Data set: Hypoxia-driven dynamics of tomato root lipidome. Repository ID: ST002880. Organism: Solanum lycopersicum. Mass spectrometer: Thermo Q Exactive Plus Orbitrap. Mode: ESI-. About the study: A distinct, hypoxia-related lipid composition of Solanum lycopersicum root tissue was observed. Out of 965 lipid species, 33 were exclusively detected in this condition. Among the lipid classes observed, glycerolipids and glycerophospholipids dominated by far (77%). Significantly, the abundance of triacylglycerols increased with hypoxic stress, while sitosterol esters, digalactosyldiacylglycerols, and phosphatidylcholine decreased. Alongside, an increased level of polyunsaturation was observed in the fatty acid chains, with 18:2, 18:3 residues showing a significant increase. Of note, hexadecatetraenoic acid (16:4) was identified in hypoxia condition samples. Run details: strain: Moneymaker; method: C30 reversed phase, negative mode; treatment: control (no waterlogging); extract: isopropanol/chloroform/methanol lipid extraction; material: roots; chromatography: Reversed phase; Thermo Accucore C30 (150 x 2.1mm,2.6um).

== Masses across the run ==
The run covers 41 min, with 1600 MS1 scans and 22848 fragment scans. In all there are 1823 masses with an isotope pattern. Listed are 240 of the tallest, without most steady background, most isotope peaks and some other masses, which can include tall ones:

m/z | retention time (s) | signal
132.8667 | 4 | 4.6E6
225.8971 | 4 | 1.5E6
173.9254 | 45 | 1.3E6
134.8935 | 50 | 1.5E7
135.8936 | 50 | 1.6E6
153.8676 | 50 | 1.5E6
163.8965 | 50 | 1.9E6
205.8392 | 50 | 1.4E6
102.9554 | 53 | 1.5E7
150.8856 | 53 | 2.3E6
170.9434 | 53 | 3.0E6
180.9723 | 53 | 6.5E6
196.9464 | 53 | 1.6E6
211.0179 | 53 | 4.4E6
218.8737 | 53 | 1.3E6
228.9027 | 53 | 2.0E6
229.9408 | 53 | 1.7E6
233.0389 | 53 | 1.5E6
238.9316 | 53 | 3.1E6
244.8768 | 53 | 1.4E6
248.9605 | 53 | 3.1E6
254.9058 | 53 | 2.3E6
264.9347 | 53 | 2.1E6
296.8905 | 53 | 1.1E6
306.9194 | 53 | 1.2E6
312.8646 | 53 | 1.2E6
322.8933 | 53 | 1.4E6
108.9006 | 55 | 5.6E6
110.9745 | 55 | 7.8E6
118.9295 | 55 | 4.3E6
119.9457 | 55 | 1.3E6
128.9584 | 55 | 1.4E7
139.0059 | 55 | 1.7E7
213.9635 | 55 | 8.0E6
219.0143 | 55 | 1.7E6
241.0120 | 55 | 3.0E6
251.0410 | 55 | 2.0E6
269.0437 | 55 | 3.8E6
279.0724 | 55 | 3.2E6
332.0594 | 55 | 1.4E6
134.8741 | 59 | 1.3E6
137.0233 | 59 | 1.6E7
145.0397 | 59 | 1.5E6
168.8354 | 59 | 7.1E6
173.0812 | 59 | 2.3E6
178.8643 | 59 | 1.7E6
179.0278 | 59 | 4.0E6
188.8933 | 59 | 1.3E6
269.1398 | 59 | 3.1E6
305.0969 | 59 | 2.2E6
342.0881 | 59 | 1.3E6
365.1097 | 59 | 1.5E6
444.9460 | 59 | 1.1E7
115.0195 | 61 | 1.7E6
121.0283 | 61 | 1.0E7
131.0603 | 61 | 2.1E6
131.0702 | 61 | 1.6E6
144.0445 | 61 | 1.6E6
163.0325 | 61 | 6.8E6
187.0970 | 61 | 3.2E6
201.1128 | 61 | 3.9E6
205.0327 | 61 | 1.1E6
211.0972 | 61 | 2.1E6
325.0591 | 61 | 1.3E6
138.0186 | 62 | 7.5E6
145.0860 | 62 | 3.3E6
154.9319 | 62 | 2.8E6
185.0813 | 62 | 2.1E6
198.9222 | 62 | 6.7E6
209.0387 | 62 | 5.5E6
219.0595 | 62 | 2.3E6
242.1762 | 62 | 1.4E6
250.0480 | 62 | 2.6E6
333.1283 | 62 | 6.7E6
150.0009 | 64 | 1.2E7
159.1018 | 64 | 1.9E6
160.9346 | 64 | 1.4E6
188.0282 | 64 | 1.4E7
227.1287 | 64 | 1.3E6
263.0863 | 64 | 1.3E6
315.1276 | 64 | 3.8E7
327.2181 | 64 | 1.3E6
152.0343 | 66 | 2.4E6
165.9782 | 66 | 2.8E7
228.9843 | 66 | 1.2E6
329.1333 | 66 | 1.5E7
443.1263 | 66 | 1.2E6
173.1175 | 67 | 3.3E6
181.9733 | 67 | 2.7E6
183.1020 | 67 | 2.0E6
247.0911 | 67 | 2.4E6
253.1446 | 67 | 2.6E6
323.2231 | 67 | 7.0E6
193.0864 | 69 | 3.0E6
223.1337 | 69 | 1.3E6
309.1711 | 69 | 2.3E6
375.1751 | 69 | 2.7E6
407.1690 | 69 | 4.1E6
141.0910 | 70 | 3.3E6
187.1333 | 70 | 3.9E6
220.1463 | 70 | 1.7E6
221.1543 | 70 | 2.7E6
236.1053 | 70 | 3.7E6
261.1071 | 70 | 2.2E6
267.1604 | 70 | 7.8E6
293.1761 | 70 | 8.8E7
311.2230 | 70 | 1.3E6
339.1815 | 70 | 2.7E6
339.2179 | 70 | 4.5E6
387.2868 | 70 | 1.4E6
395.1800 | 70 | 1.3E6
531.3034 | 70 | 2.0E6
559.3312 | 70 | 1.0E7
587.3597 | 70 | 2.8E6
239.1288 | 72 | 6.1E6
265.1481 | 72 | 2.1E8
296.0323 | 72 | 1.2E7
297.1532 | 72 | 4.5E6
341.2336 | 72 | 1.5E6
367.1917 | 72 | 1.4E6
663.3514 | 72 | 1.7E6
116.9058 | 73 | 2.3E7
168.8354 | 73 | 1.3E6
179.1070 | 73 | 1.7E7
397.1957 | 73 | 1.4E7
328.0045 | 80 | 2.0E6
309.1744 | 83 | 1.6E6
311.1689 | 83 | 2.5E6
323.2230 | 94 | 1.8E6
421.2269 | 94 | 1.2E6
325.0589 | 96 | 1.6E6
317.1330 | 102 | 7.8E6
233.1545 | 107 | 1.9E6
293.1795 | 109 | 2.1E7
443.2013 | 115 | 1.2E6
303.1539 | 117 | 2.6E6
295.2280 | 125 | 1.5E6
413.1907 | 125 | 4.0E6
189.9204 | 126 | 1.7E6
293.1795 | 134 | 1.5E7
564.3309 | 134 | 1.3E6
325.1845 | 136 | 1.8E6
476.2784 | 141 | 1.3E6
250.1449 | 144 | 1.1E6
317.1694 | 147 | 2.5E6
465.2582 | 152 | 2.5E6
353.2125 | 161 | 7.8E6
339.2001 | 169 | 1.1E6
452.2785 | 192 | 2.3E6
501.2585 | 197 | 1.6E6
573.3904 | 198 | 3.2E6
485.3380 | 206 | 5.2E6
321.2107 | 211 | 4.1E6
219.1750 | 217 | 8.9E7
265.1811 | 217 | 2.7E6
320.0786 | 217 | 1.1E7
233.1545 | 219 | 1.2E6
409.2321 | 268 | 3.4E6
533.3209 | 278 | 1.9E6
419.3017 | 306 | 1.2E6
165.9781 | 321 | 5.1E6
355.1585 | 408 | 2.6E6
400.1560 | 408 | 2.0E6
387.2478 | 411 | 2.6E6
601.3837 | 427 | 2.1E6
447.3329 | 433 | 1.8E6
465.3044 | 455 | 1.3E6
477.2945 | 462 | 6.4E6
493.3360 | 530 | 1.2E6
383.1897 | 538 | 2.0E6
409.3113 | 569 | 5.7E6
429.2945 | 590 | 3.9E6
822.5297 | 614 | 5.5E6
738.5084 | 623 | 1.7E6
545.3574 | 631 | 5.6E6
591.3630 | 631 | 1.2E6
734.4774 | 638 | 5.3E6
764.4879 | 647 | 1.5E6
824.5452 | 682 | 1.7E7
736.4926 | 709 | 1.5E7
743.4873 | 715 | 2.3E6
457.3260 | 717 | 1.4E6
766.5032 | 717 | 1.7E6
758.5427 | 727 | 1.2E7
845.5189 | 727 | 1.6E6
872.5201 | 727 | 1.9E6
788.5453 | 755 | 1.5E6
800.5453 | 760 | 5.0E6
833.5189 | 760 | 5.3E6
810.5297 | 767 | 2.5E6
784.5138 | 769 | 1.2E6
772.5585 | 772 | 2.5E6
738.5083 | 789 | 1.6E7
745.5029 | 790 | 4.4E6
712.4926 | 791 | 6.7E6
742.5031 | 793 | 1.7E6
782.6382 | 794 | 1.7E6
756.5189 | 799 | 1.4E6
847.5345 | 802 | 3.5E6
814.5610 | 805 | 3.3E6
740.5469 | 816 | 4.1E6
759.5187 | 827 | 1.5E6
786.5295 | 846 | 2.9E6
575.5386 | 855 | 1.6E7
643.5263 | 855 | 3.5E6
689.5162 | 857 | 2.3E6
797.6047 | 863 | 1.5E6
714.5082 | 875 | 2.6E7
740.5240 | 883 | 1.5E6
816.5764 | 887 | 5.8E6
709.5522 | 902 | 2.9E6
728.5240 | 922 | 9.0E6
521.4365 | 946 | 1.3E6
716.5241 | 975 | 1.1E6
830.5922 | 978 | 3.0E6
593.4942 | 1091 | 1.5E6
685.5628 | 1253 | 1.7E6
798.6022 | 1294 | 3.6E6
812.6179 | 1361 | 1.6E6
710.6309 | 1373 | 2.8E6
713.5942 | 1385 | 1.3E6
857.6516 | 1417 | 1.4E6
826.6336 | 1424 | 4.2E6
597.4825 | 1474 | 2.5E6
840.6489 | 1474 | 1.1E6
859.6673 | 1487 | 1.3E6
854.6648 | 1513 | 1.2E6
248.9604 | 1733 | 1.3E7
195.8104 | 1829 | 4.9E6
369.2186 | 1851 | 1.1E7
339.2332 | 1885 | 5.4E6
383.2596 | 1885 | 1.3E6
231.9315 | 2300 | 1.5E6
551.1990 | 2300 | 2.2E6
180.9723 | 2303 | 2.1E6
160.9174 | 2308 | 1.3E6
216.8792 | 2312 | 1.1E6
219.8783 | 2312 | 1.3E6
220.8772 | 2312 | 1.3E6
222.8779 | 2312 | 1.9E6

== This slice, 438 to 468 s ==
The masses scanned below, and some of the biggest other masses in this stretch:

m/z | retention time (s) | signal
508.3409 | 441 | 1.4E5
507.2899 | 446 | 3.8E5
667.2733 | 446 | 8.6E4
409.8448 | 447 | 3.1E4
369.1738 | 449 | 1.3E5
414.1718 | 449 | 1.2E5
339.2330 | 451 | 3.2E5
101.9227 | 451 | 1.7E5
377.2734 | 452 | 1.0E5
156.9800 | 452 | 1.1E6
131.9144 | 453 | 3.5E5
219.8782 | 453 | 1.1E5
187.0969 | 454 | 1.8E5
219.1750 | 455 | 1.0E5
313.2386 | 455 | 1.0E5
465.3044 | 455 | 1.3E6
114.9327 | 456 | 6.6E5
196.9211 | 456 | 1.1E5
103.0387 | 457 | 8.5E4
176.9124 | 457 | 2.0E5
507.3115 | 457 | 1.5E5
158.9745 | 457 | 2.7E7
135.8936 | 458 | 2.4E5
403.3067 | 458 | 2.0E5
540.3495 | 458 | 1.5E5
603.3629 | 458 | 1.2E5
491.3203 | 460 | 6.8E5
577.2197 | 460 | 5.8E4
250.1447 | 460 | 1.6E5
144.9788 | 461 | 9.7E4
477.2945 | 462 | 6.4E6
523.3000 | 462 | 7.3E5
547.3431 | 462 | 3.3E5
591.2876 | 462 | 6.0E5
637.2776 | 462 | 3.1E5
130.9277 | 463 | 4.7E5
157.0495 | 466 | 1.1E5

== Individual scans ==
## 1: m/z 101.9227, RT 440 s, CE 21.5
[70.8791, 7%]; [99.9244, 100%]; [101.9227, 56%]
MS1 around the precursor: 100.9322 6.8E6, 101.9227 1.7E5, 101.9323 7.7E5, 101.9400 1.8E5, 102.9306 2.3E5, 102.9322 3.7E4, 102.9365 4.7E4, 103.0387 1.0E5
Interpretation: Reads as inorganic or metal-containing ion. The spectrum may be mixed.

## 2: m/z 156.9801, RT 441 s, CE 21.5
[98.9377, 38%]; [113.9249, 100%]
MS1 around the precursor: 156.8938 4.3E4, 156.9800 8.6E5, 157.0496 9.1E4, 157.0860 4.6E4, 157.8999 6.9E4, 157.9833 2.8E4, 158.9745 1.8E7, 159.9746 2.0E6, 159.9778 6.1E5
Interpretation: Reads as inorganic or metal-containing ion.

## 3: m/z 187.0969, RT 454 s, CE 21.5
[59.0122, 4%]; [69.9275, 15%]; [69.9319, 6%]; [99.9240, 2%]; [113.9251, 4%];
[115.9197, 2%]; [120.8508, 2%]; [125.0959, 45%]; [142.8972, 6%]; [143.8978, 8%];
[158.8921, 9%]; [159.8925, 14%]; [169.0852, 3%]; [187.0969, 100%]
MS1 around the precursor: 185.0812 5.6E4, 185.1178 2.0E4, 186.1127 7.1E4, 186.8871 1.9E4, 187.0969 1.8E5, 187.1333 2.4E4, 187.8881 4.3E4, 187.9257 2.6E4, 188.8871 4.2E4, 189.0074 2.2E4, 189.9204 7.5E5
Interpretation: Reads as inorganic or metal-containing ion.

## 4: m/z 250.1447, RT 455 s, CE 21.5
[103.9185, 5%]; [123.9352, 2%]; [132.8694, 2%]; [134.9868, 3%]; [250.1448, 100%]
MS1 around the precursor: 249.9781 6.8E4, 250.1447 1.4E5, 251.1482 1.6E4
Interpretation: Reads as inorganic or metal-containing ion. This scan alone may not settle the call.

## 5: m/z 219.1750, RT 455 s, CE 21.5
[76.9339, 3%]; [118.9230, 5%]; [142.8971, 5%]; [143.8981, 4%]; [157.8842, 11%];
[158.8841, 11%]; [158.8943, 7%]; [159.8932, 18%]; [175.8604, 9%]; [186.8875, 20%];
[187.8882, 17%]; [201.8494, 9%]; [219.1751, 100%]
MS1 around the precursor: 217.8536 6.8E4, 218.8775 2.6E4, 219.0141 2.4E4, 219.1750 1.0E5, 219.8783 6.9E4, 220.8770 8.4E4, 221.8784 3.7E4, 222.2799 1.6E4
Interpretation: Reads as inorganic or metal-containing ion. The spectrum may be mixed.

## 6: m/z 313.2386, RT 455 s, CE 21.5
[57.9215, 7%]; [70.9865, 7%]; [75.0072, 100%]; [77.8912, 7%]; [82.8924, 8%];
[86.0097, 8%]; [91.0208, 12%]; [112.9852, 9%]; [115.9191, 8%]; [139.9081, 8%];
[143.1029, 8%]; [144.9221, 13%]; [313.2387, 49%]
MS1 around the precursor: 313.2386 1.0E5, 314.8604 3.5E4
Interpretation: Tentative composition C18H33O4-. Much of the strong signal is not assigned to this ion.

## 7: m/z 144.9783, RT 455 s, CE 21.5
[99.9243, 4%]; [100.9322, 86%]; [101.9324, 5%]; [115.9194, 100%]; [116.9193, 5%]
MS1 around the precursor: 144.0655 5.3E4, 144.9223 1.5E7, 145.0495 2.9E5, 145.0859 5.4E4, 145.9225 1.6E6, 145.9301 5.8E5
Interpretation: Reads as inorganic or metal-containing ion. The spectrum may be mixed.

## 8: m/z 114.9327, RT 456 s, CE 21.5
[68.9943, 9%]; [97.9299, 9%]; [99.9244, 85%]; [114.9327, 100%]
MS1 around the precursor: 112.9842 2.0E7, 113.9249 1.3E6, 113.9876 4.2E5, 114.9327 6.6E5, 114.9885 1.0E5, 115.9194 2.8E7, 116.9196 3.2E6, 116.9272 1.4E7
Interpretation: Reads as inorganic or metal-containing ion. This scan alone may not settle the call.

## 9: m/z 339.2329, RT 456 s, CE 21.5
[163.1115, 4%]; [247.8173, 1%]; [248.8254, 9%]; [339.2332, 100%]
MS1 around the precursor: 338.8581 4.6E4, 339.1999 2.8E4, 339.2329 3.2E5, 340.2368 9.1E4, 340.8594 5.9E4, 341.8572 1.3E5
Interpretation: The ion is C23H31O2-.

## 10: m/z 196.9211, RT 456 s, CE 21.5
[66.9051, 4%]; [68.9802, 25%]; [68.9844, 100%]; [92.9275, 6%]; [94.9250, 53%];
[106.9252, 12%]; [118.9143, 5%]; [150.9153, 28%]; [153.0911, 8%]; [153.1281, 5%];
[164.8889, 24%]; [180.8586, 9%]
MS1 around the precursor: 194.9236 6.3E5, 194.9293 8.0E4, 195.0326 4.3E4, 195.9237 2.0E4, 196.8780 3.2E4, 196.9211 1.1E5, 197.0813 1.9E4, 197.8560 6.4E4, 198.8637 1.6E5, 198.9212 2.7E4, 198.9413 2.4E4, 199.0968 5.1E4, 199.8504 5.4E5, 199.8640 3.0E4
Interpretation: Reads as inorganic or metal-containing ion.

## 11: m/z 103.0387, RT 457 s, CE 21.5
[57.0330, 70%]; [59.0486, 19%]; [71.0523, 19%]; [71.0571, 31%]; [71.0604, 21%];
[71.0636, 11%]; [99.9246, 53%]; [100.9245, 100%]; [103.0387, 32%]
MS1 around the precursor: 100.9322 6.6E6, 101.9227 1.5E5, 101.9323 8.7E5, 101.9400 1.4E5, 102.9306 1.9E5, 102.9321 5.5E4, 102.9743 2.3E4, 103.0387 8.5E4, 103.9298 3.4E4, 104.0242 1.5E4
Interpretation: Neutral losses: CH2O2 to 57.0330. The spectrum may be mixed.

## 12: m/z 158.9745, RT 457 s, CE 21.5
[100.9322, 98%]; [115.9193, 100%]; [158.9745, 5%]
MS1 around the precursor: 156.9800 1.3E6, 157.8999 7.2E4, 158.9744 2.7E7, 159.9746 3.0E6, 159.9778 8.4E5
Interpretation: Reads as inorganic or metal-containing ion.

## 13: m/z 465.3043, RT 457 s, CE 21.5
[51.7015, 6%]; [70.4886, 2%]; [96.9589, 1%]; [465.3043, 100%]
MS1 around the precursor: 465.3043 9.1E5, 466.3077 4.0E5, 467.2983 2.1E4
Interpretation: Tentative composition C27H45O4S-. This scan alone may not settle the call.

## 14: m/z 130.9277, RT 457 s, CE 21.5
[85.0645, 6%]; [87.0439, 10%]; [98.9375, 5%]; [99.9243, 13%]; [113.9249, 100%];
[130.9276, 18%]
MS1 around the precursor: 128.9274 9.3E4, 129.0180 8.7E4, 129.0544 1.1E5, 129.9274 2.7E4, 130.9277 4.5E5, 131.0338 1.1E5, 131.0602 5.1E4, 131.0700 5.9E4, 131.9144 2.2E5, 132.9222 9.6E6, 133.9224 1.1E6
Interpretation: Reads as inorganic or metal-containing ion.

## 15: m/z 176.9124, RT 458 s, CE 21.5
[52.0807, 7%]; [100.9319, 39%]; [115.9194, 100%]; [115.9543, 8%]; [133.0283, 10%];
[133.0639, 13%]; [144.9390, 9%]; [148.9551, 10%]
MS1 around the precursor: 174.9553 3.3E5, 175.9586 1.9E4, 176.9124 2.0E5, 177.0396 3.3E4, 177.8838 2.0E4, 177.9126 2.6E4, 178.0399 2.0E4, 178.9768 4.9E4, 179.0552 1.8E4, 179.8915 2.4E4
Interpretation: Reads as inorganic or metal-containing ion.

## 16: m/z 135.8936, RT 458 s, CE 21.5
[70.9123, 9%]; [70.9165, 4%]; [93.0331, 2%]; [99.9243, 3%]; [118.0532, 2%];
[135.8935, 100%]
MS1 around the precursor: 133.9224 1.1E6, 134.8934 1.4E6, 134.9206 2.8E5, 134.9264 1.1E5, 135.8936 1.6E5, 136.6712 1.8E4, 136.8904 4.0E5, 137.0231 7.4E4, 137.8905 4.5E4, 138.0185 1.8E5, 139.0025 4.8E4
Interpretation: Reads as inorganic or metal-containing ion.

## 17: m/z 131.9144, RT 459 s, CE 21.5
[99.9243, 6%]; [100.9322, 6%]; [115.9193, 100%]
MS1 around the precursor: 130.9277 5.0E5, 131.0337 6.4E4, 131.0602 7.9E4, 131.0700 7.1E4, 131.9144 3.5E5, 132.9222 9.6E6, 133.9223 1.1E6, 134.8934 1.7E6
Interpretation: Reads as inorganic or metal-containing ion. This scan alone may not settle the call.

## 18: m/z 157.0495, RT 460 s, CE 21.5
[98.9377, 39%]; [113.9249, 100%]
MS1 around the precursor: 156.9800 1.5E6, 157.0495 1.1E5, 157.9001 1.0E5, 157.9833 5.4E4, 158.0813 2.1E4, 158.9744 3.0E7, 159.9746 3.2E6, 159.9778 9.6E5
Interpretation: Reads as inorganic or metal-containing ion. The spectrum may be mixed.

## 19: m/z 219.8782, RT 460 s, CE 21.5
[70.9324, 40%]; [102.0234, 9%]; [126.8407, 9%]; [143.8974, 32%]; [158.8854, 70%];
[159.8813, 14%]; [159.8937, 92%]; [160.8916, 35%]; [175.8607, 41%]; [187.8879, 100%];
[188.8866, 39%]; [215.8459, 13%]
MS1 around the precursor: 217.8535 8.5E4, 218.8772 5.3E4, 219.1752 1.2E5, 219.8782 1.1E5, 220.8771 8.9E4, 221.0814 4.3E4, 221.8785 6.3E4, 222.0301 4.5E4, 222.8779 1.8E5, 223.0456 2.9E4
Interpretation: Reads as inorganic or metal-containing ion. The spectrum may be mixed.

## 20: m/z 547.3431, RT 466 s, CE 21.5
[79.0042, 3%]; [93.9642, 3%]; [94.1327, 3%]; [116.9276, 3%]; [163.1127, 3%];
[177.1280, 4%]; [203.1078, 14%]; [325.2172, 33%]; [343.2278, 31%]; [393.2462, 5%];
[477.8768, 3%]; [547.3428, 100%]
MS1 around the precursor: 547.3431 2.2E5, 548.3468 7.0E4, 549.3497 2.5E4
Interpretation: Tentative composition C35H47O5-.
Annotated peaks: m/z 163.1127 C11H15O-; m/z 177.1280 C12H17O-; m/z 203.1078 C13H15O2-; m/z 325.2172 C22H29O2-; m/z 343.2278 C22H31O3-; m/z 547.3428 C35H47O5- precursor

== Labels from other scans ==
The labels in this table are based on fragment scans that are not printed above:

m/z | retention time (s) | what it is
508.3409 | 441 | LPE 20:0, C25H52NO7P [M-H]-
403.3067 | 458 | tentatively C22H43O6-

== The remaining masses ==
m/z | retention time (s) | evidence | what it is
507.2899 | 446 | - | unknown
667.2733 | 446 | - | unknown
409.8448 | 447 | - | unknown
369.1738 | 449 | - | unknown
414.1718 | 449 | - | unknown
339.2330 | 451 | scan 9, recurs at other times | probably C23H31O2- (perhaps background, or a peak's tail)
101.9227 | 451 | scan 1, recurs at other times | probably an inorganic or metal-containing ion (perhaps background, or a peak's tail)
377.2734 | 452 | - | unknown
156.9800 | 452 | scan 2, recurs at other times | probably an inorganic or metal-containing ion (perhaps background, or a peak's tail)
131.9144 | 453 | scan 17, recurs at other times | probably an inorganic or metal-containing ion (perhaps background, or a peak's tail)
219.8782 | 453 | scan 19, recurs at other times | probably an inorganic or metal-containing ion (perhaps background, or a peak's tail)
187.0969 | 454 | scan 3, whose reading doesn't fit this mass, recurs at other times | unknown (perhaps background, or a peak's tail)
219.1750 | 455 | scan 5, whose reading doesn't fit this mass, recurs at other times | unknown (perhaps background, or a peak's tail)
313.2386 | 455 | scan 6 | tentatively C18H33O4- (the spectrum may be mixed)
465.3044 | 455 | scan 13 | tentatively C27H45O4S-
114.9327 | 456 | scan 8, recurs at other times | probably an inorganic or metal-containing ion (perhaps background, or a peak's tail)
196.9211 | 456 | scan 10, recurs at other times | probably an inorganic or metal-containing ion (perhaps background, or a peak's tail)
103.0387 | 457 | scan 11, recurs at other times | unknown (perhaps background, or a peak's tail)
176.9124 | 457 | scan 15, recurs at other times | probably an inorganic or metal-containing ion (perhaps background, or a peak's tail)
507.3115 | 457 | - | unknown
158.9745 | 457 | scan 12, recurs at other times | probably an inorganic or metal-containing ion (perhaps background, or a peak's tail)
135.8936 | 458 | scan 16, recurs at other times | probably an inorganic or metal-containing ion (perhaps background, or a peak's tail)
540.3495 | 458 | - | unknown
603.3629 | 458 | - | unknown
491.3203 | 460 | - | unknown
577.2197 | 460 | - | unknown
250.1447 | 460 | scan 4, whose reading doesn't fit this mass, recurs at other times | unknown (perhaps background, or a peak's tail)
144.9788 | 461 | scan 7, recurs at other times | probably an inorganic or metal-containing ion (perhaps background, or a peak's tail)
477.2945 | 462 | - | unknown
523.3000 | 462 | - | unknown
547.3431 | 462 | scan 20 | tentatively C35H47O5-
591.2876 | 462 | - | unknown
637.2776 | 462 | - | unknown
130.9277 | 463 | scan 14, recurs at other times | probably an inorganic or metal-containing ion (perhaps background, or a peak's tail)
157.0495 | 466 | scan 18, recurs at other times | probably an inorganic or metal-containing ion (perhaps background, or a peak's tail)